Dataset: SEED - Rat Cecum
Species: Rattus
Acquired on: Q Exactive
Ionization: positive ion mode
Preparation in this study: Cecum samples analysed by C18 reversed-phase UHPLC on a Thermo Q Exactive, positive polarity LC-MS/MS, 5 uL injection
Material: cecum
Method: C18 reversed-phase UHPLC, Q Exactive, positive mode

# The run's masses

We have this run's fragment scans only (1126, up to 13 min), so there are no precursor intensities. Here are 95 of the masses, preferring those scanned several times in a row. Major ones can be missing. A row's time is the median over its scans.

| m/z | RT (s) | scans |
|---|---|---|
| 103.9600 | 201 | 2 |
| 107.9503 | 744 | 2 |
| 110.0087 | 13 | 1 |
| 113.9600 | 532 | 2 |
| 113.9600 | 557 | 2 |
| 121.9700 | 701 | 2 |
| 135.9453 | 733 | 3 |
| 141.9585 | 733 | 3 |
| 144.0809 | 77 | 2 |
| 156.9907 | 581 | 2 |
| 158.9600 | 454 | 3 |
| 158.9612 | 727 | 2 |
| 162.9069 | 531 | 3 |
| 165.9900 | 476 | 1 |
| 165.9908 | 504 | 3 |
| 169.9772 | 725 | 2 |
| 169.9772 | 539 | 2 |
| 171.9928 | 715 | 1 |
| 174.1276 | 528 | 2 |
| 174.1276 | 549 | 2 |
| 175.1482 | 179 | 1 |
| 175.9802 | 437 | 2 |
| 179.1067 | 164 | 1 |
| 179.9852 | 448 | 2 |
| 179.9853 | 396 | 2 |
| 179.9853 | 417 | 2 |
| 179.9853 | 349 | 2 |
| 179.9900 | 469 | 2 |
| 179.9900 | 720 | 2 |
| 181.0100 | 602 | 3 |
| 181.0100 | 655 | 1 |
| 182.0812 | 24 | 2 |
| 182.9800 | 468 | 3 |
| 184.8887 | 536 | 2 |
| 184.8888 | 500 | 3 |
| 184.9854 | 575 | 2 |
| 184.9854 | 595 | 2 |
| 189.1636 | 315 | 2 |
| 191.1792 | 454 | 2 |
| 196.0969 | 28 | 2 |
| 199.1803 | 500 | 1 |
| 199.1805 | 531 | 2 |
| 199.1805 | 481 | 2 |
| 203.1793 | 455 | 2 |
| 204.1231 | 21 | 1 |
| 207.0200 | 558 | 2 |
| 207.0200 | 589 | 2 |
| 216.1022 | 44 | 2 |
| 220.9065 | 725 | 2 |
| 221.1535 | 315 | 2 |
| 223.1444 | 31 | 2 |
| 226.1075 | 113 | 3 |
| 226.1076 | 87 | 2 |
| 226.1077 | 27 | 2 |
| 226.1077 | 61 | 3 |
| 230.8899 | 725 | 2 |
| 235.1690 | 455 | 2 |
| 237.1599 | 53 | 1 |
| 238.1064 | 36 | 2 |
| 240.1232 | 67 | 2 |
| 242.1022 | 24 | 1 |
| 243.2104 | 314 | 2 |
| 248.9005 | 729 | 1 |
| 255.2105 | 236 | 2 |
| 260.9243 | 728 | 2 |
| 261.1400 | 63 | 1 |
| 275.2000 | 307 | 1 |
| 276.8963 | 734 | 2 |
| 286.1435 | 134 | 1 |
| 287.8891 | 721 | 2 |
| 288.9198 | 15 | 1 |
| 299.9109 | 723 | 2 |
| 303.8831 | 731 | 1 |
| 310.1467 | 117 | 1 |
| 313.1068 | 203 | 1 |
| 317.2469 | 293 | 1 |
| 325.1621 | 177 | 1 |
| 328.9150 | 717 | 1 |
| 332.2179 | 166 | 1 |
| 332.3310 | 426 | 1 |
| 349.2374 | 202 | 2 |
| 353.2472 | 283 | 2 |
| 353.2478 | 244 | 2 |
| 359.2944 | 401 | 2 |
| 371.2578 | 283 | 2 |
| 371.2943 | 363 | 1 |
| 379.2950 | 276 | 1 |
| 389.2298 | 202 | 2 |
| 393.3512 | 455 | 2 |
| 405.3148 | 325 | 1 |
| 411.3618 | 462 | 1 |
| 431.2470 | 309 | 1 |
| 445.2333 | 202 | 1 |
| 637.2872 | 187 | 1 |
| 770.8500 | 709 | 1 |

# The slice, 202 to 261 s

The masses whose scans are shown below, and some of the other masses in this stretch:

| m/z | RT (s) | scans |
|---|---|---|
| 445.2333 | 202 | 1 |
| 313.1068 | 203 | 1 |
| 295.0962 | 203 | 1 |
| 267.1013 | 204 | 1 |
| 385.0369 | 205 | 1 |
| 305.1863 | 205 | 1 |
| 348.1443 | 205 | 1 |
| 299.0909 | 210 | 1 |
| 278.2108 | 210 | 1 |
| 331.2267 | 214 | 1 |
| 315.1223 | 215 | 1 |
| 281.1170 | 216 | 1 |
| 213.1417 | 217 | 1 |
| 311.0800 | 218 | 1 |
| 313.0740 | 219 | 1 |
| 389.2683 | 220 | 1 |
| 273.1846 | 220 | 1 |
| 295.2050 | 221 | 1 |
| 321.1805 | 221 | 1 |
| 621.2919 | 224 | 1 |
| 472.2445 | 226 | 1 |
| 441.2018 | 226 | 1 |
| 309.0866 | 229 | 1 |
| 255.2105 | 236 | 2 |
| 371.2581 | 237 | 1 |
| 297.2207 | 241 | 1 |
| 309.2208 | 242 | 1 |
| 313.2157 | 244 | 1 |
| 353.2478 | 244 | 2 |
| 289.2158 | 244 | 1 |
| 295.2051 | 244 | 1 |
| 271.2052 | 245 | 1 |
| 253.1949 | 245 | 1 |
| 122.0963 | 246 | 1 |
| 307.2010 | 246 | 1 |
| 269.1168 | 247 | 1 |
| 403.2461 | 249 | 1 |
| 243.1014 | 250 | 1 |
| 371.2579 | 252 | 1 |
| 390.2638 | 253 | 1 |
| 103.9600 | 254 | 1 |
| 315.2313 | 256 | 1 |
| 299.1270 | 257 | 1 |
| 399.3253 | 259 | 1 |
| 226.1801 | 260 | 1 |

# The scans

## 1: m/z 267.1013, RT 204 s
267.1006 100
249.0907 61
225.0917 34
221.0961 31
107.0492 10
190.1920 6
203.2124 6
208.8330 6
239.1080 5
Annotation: Ion formula C17H15O3+; adduct and structure open.
Peak formulas, by exact mass:
  267.1006 C17H15O3+ precursor
  249.0907 C17H13O2+
  225.0917 C15H13O2+
  221.0961 C16H13O+
  107.0492 C7H7O+

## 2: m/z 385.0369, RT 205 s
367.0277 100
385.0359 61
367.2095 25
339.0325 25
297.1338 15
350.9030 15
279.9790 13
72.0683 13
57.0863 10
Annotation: Ranked ion formulas (unconfirmed): C11H17N2O9S2+, score 0.10. Precursor loses H2O to 367.0277, CH2O2 to 339.0325.

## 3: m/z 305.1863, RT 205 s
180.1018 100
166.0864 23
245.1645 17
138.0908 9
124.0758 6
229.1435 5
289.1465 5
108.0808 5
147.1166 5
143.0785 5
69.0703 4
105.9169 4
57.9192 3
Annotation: Ion formula C17H25N2O3+; adduct and structure open.
Peak formulas, by exact mass:
  245.1645 C15H21N2O+
  180.1018 C10H14NO2+
  166.0864 C9H12NO2+
  147.1166 C11H15+
  138.0908 C8H12NO+
  124.0758 C7H10NO+
  108.0808 C7H10N+

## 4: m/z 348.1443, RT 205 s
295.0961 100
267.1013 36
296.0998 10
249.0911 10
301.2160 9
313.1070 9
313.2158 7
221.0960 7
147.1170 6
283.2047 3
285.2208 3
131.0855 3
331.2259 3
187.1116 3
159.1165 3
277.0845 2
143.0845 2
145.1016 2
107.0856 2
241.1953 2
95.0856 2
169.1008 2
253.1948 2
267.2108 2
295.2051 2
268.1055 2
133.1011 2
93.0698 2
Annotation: Ion C18H22NO6+, likely [M+NH4]+ of C18H18O6; structure open.
Peak formulas, by exact mass:
  313.1070 C18H17O5+
  295.0961 C18H15O4+
  267.1013 C17H15O3+
  249.0911 C17H13O2+
  221.0960 C16H13O+
  147.1170 C11H15+

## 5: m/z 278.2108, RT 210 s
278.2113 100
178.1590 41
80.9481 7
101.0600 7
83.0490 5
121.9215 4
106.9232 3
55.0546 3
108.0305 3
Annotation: Ion formula C17H28NO2+; adduct and structure open.
Peak formulas, by exact mass:
  278.2113 C17H28NO2+ precursor
  178.1590 C12H20N+
  101.0600 C5H9O2+
  83.0490 C5H7O+
  55.0546 C4H7+

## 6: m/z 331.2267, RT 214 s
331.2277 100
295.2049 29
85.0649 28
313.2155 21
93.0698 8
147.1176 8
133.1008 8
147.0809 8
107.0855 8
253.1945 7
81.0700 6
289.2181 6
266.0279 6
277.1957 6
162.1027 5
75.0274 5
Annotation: Ion formula C21H31O3+; adduct and structure open. Likely class: Steroids and steroid derivatives.
Peak formulas, by exact mass:
  331.2277 C21H31O3+ precursor
  313.2155 C21H29O2+
  295.2049 C21H27O+
  277.1957 C21H25+
  253.1945 C19H25+
  147.1176 C11H15+
  147.0809 C10H11O+
  133.1008 C10H13+
  107.0855 C8H11+
  93.0698 C7H9+
  85.0649 C5H9O+
  81.0700 C6H9+

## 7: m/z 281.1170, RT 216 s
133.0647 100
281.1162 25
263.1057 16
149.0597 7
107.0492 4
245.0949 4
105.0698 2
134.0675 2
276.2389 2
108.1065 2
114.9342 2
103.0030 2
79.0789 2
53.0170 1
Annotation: Ion formula C18H17O3+; adduct and structure open. Likely class: Furanoid lignans.
Peak formulas, by exact mass:
  281.1162 C18H17O3+ precursor
  149.0597 C9H9O2+
  133.0647 C9H9O+

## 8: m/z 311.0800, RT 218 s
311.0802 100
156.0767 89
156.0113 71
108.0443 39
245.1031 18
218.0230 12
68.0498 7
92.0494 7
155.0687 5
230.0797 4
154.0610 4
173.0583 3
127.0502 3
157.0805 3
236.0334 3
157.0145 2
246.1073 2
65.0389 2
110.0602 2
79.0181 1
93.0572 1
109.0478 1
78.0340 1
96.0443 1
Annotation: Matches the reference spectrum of Sulfadimethoxine. Formula C12H14N4O4S, ion [M+H]+, structure O=S(=O)(Nc1cc(OC)nc(OC)n1)c1ccc(N)cc1. The isomer Sulfadoxine (COc1ncnc(NS(=O)(=O)c2ccc(N)cc2)c1OC) fits about as well.
Peak formulas, by exact mass:
  311.0802 C12H15N4O4S+ precursor
  245.1031 C12H13N4O2+
  218.0230 C6H8N3O4S+
  156.0767 C6H10N3O2+
  156.0113 C6H6NO2S+
  154.0610 C6H8N3O2+
  127.0502 C5H7N2O2+
  110.0602 C6H8NO+
  108.0443 C6H6NO+
  92.0494 C6H6N+
  65.0389 C5H5+

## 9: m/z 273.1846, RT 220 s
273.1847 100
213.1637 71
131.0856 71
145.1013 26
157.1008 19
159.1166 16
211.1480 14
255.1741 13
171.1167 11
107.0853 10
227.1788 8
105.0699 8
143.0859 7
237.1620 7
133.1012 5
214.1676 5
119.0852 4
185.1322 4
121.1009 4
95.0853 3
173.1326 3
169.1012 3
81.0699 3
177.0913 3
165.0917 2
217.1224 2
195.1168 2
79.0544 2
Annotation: Ion formula C18H25O2+; adduct and structure open.
Chance of each structure for C18H24O2 [M+H]+:
  CC1(CC(=O)O)CCCC2(C)c3ccccc3CCC12 (in silico) (9%)
  COC(=O)C1(C)CCCC2(C)c3ccccc3CCC12 (4%)
  Cc1ccc2c(c1)C1(C)CCCC(C)(C(=O)O)C1CC2 (3%)
  not listed (84%)
Peak formulas, by exact mass:
  273.1847 C18H25O2+ precursor
  255.1741 C18H23O+
  227.1788 C17H23+
  213.1637 C16H21+
  211.1480 C16H19+
  185.1322 C14H17+
  177.0913 C11H13O2+
  173.1326 C13H17+
  171.1167 C13H15+
  169.1012 C13H13+
  159.1166 C12H15+
  157.1008 C12H13+
  145.1013 C11H13+
  143.0859 C11H11+
  133.1012 C10H13+
  131.0856 C10H11+
  121.1009 C9H13+
  119.0852 C9H11+
  107.0853 C8H11+
  105.0699 C8H9+
  95.0853 C7H11+
  81.0699 C6H9+

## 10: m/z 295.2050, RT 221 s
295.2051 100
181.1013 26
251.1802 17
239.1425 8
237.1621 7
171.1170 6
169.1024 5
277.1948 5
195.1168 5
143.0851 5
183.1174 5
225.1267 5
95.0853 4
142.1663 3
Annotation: Best ion formula, uncertain: C21H27O+.
Peak formulas, by exact mass:
  295.2051 C21H27O+ precursor
  277.1948 C21H25+
  251.1802 C19H23+
  239.1425 C17H19O+
  225.1267 C16H17O+
  195.1168 C15H15+
  183.1174 C14H15+
  181.1013 C14H13+
  171.1170 C13H15+
  143.0851 C11H11+
  95.0853 C7H11+

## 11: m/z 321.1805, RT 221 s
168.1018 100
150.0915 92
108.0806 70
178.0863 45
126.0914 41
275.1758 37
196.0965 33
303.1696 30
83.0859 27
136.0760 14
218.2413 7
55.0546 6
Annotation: Ion C17H25N2O4+, likely [M+H]+ of C17H24N2O4; structure open.
Peak formulas, by exact mass:
  303.1696 C17H23N2O3+
  275.1758 C16H23N2O2+
  196.0965 C10H14NO3+
  178.0863 C10H12NO2+
  168.1018 C9H14NO2+
  150.0915 C9H12NO+
  136.0760 C8H10NO+
  126.0914 C7H12NO+
  108.0806 C7H10N+
  83.0859 C6H11+
  55.0546 C4H7+

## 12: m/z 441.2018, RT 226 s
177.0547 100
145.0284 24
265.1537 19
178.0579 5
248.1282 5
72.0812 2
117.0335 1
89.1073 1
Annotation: [M+H]+ of Diferuloyl putrescine (C24H28N2O6); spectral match. COc1cc(C=CC(=O)NCCCCNC(=O)C=Cc2ccc(O)c(OC)c2)ccc1O Isomers are not excluded. Class: Phenols.
Peak formulas, by exact mass:
  265.1537 C14H21N2O3+ from *NCCCCNC(=O)C=Cc1ccc(O)c(OC)c1
  248.1282 C14H18NO3+ from *CCCCNC(=O)C=Cc1ccc(O)c(OC)c1
  177.0547 C10H9O3+ feruloyl acylium
  145.0284 C9H5O2+
  117.0335 C8H5O+

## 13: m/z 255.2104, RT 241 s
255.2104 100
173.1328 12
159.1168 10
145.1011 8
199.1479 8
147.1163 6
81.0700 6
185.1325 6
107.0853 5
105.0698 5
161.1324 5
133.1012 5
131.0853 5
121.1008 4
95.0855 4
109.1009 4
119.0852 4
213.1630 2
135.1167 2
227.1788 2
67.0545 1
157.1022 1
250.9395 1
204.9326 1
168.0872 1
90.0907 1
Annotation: Ion formula C19H27+; adduct and structure open. Likely class: Steroids and steroid derivatives.
Peak formulas, by exact mass:
  255.2104 C19H27+ precursor
  227.1788 C17H23+
  213.1630 C16H21+
  199.1479 C15H19+
  185.1325 C14H17+
  173.1328 C13H17+
  161.1324 C12H17+
  159.1168 C12H15+
  147.1163 C11H15+
  145.1011 C11H13+
  135.1167 C10H15+
  133.1012 C10H13+
  131.0853 C10H11+
  121.1008 C9H13+
  119.0852 C9H11+
  109.1009 C8H13+
  107.0853 C8H11+
  105.0698 C8H9+
  95.0855 C7H11+
  81.0700 C6H9+
  67.0545 C5H7+

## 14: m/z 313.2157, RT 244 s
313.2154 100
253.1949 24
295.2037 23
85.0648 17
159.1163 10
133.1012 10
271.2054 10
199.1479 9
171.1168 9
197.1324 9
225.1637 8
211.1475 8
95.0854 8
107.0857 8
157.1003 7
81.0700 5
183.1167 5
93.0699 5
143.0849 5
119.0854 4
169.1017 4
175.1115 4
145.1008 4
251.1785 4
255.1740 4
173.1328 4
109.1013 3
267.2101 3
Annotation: Ion formula C21H29O2+; adduct and structure open.
Chance of each structure:
  dydrogesterone, CC(=O)C1CCC2C3C=CC4=CC(=O)CCC4(C)C3CCC12C as [M+H]+ (10%)
  11alpha,12alpha-Epoxy-5beta-pregnane-3,20-dione, CC(=O)C1CCC2C3CCC4CC(=O)CCC4(C)C3C3OC3C12C as [M+H-H2O]+ (7%)
  CC(=O)C1CCC2C3=CCC4CC(=O)CCC4(C)C3CC(O)C12C as [M+H-H2O]+ (in silico) (3%)
  not listed (80%)
Peak formulas, by exact mass:
  313.2154 C21H29O2+ precursor
  271.2054 C19H27O+
  267.2101 C20H27+
  255.1740 C18H23O+
  253.1949 C19H25+
  251.1785 C19H23+
  225.1637 C17H21+
  211.1475 C16H19+
  199.1479 C15H19+
  197.1324 C15H17+
  183.1167 C14H15+
  175.1115 C12H15O+
  173.1328 C13H17+
  171.1168 C13H15+
  169.1017 C13H13+
  159.1163 C12H15+
  157.1003 C12H13+
  145.1008 C11H13+
  143.0849 C11H11+
  133.1012 C10H13+
  119.0854 C9H11+
  109.1013 C8H13+
  107.0857 C8H11+
  95.0854 C7H11+
  93.0699 C7H9+
  85.0648 C5H9O+
  81.0700 C6H9+

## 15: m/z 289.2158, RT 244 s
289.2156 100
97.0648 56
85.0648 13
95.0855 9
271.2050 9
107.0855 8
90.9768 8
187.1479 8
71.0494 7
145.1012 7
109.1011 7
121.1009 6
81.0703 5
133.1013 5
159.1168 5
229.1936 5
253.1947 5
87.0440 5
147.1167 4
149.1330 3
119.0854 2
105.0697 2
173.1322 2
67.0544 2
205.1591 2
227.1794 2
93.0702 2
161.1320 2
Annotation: Ion C19H29O2+, likely [M+H]+ of C19H28O2; structure open.
Chance of each structure for C19H28O2 [M+H]+:
  CC(=O)C1(C)CCC2C(CCC3=CC(=O)CCC32C)C1C (9%)
  CC12CCC3C(CCC4CCC(=O)CC43C)C1CCC2=O (5%)
  17beta-hydroxy-5-androsten-3-one, CC12CCC(=O)CC1=CCC1C2CCC2(C)C(O)CCC12 (4%)
  not listed (82%)
Peak formulas, by exact mass:
  289.2156 C19H29O2+ precursor
  271.2050 C19H27O+
  253.1947 C19H25+
  187.1479 C14H19+
  173.1322 C13H17+
  159.1168 C12H15+
  149.1330 C11H17+
  147.1167 C11H15+
  145.1012 C11H13+
  133.1013 C10H13+
  121.1009 C9H13+
  119.0854 C9H11+
  109.1011 C8H13+
  107.0855 C8H11+
  105.0697 C8H9+
  97.0648 C6H9O+
  95.0855 C7H11+
  87.0440 C4H7O2+
  85.0648 C5H9O+
  81.0703 C6H9+
  71.0494 C4H7O+
  67.0544 C5H7+

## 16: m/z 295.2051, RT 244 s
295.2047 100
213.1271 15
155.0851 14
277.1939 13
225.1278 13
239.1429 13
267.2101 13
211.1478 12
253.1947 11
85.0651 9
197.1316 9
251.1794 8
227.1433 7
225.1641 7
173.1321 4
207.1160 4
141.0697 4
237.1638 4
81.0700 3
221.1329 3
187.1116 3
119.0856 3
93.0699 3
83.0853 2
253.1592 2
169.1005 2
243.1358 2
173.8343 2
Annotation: Ion formula C21H27O+; adduct and structure open.
Peak formulas, by exact mass:
  295.2047 C21H27O+ precursor
  267.2101 C20H27+
  253.1947 C19H25+
  253.1592 C18H21O+
  251.1794 C19H23+
  239.1429 C17H19O+
  237.1638 C18H21+
  227.1433 C16H19O+
  225.1641 C17H21+
  225.1278 C16H17O+
  221.1329 C17H17+
  213.1271 C15H17O+
  211.1478 C16H19+
  207.1160 C16H15+
  197.1316 C15H17+
  187.1116 C13H15O+
  173.1321 C13H17+
  169.1005 C13H13+
  155.0851 C12H11+
  141.0697 C11H9+
  119.0856 C9H11+
  93.0699 C7H9+
  85.0651 C5H9O+
  83.0853 C6H11+
  81.0700 C6H9+

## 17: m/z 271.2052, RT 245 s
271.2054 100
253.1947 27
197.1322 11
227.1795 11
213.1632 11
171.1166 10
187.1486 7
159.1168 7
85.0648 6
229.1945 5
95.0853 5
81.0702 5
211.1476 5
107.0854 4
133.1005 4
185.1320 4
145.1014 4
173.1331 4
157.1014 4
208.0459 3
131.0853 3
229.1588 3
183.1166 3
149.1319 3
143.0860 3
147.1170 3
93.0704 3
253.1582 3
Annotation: Appears at about the same time as scan 15, and the two masses fit one molecule, C19H28O2, as [M+H]+ there and [M+H-H2O]+ here. So this ion is probably C19H27O+.
Peak formulas, by exact mass:
  271.2054 C19H27O+ precursor
  253.1947 C19H25+
  229.1945 C17H25+
  229.1588 C16H21O+
  227.1795 C17H23+
  213.1632 C16H21+
  211.1476 C16H19+
  197.1322 C15H17+
  187.1486 C14H19+
  185.1320 C14H17+
  183.1166 C14H15+
  173.1331 C13H17+
  171.1166 C13H15+
  159.1168 C12H15+
  157.1014 C12H13+
  149.1319 C11H17+
  147.1170 C11H15+
  145.1014 C11H13+
  143.0860 C11H11+
  133.1005 C10H13+
  131.0853 C10H11+
  107.0854 C8H11+
  95.0853 C7H11+
  93.0704 C7H9+
  85.0648 C5H9O+
  81.0702 C6H9+

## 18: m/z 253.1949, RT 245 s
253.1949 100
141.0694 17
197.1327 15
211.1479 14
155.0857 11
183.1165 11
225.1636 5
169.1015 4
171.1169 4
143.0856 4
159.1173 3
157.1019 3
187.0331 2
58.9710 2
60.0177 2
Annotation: Ion formula C19H25+; adduct and structure open.
Peak formulas, by exact mass:
  253.1949 C19H25+ precursor
  225.1636 C17H21+
  211.1479 C16H19+
  197.1327 C15H17+
  183.1165 C14H15+
  171.1169 C13H15+
  169.1015 C13H13+
  159.1173 C12H15+
  157.1019 C12H13+
  155.0857 C12H11+
  143.0856 C11H11+
  141.0694 C11H9+

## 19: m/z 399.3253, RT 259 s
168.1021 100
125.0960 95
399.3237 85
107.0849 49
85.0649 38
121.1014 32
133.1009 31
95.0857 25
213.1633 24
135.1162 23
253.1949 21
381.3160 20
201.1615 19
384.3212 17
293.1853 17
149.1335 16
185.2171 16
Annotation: Ion formula C27H43O2+; adduct and structure open. Likely class: Steroids and steroid derivatives.
Chance of each structure:
  Secalciferol, C=C1CCC(O)CC1=CC=C1CCCC2(C)C1CCC2C(C)CCC(O)C(C)(C)O as [M+H-H2O]+ (21%)
  24-keto-25dehydrocholesterol, C=C(C)C(=O)CCC(C)C1CCC2C3CC=C4CC(O)CCC4(C)C3CCC12C as [M+H]+ (9%)
  CC(=O)CCCC=C(C)C1CCC2C3CC=C4CC(O)CCC4(C)C3CCC12C as [M+H]+ (8%)
  CC(C)C(=O)C=CC(C)C1CCC2C3CC=C4CC(O)CCC4(C)C3CCC12C as [M+H]+ (5%)
  CC(C=O)=CCCC(C)C1CCC2C3CC=C4CC(O)CCC4(C)C3CCC12C as [M+H]+ (5%)
  not listed (52%)
Peak formulas, by exact mass:
  399.3237 C27H43O2+ precursor
  381.3160 C27H41O+
  253.1949 C19H25+
  213.1633 C16H21+
  149.1335 C11H17+
  135.1162 C10H15+
  133.1009 C10H13+
  125.0960 C8H13O+
  121.1014 C9H13+
  107.0849 C8H11+
  95.0857 C7H11+
  85.0649 C5H9O+

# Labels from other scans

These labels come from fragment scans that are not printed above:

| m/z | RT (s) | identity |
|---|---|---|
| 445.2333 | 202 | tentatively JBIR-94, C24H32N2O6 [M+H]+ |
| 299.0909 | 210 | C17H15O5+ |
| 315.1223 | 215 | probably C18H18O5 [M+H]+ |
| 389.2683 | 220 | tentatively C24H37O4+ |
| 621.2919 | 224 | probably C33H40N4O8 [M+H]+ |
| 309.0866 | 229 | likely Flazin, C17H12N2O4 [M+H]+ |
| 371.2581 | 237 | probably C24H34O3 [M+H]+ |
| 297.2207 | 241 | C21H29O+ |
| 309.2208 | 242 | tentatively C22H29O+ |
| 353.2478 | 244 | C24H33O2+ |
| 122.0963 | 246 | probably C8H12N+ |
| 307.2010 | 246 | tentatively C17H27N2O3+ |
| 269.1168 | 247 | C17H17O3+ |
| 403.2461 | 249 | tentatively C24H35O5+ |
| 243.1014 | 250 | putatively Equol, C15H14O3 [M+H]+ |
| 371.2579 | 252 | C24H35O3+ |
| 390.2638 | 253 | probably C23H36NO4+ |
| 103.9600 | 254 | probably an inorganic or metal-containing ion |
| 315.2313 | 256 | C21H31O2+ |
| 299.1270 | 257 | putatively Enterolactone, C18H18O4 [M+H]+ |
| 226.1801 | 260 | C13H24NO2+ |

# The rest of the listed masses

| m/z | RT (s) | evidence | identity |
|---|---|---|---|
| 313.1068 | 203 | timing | probably [M+H-H2O]+ of the molecule that gives 348.1443 (C18H18O6) |
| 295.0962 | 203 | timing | probably [M+H-2H2O]+ of the molecule that gives 348.1443 (C18H18O6) |
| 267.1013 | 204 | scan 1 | C17H15O3+ |
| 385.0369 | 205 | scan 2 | not assigned |
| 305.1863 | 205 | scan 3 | C17H25N2O3+ |
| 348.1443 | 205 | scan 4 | probably C18H18O6 [M+NH4]+ |
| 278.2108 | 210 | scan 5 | C17H28NO2+ |
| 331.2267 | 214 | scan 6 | C21H31O3+ |
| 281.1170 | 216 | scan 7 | C18H17O3+ |
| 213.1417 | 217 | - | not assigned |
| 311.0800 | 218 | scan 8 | putatively Sulfadimethoxine or an isomer, C12H14N4O4S [M+H]+, often an added standard |
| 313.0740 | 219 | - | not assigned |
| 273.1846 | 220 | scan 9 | C18H25O2+ |
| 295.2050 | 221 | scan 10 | tentatively C21H27O+ |
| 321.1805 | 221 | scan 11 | probably C17H24N2O4 [M+H]+ |
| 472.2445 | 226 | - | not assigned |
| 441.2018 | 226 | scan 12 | putatively Diferuloyl putrescine, C24H28N2O6 [M+H]+ |
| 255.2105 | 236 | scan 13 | C19H27+ |
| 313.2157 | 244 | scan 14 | C21H29O2+ |
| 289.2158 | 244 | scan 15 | probably C19H28O2 [M+H]+ |
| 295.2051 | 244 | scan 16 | C21H27O+ |
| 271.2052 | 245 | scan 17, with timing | probably [M+H-H2O]+ of the molecule that gives 289.2158 (C19H28O2) |
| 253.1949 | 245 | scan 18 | C19H25+ |
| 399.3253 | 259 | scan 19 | C27H43O2+ |

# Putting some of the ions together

- At 205 s, 3 masses probably come from one molecule, C18H18O6: 348.1443 [M+NH4]+, 313.1068 [M+H-H2O]+ and 295.0962 [M+H-2H2O]+.
- At 244 s, 2 masses probably come from one molecule, C19H28O2: 289.2158 [M+H]+ and 271.2052 [M+H-H2O]+.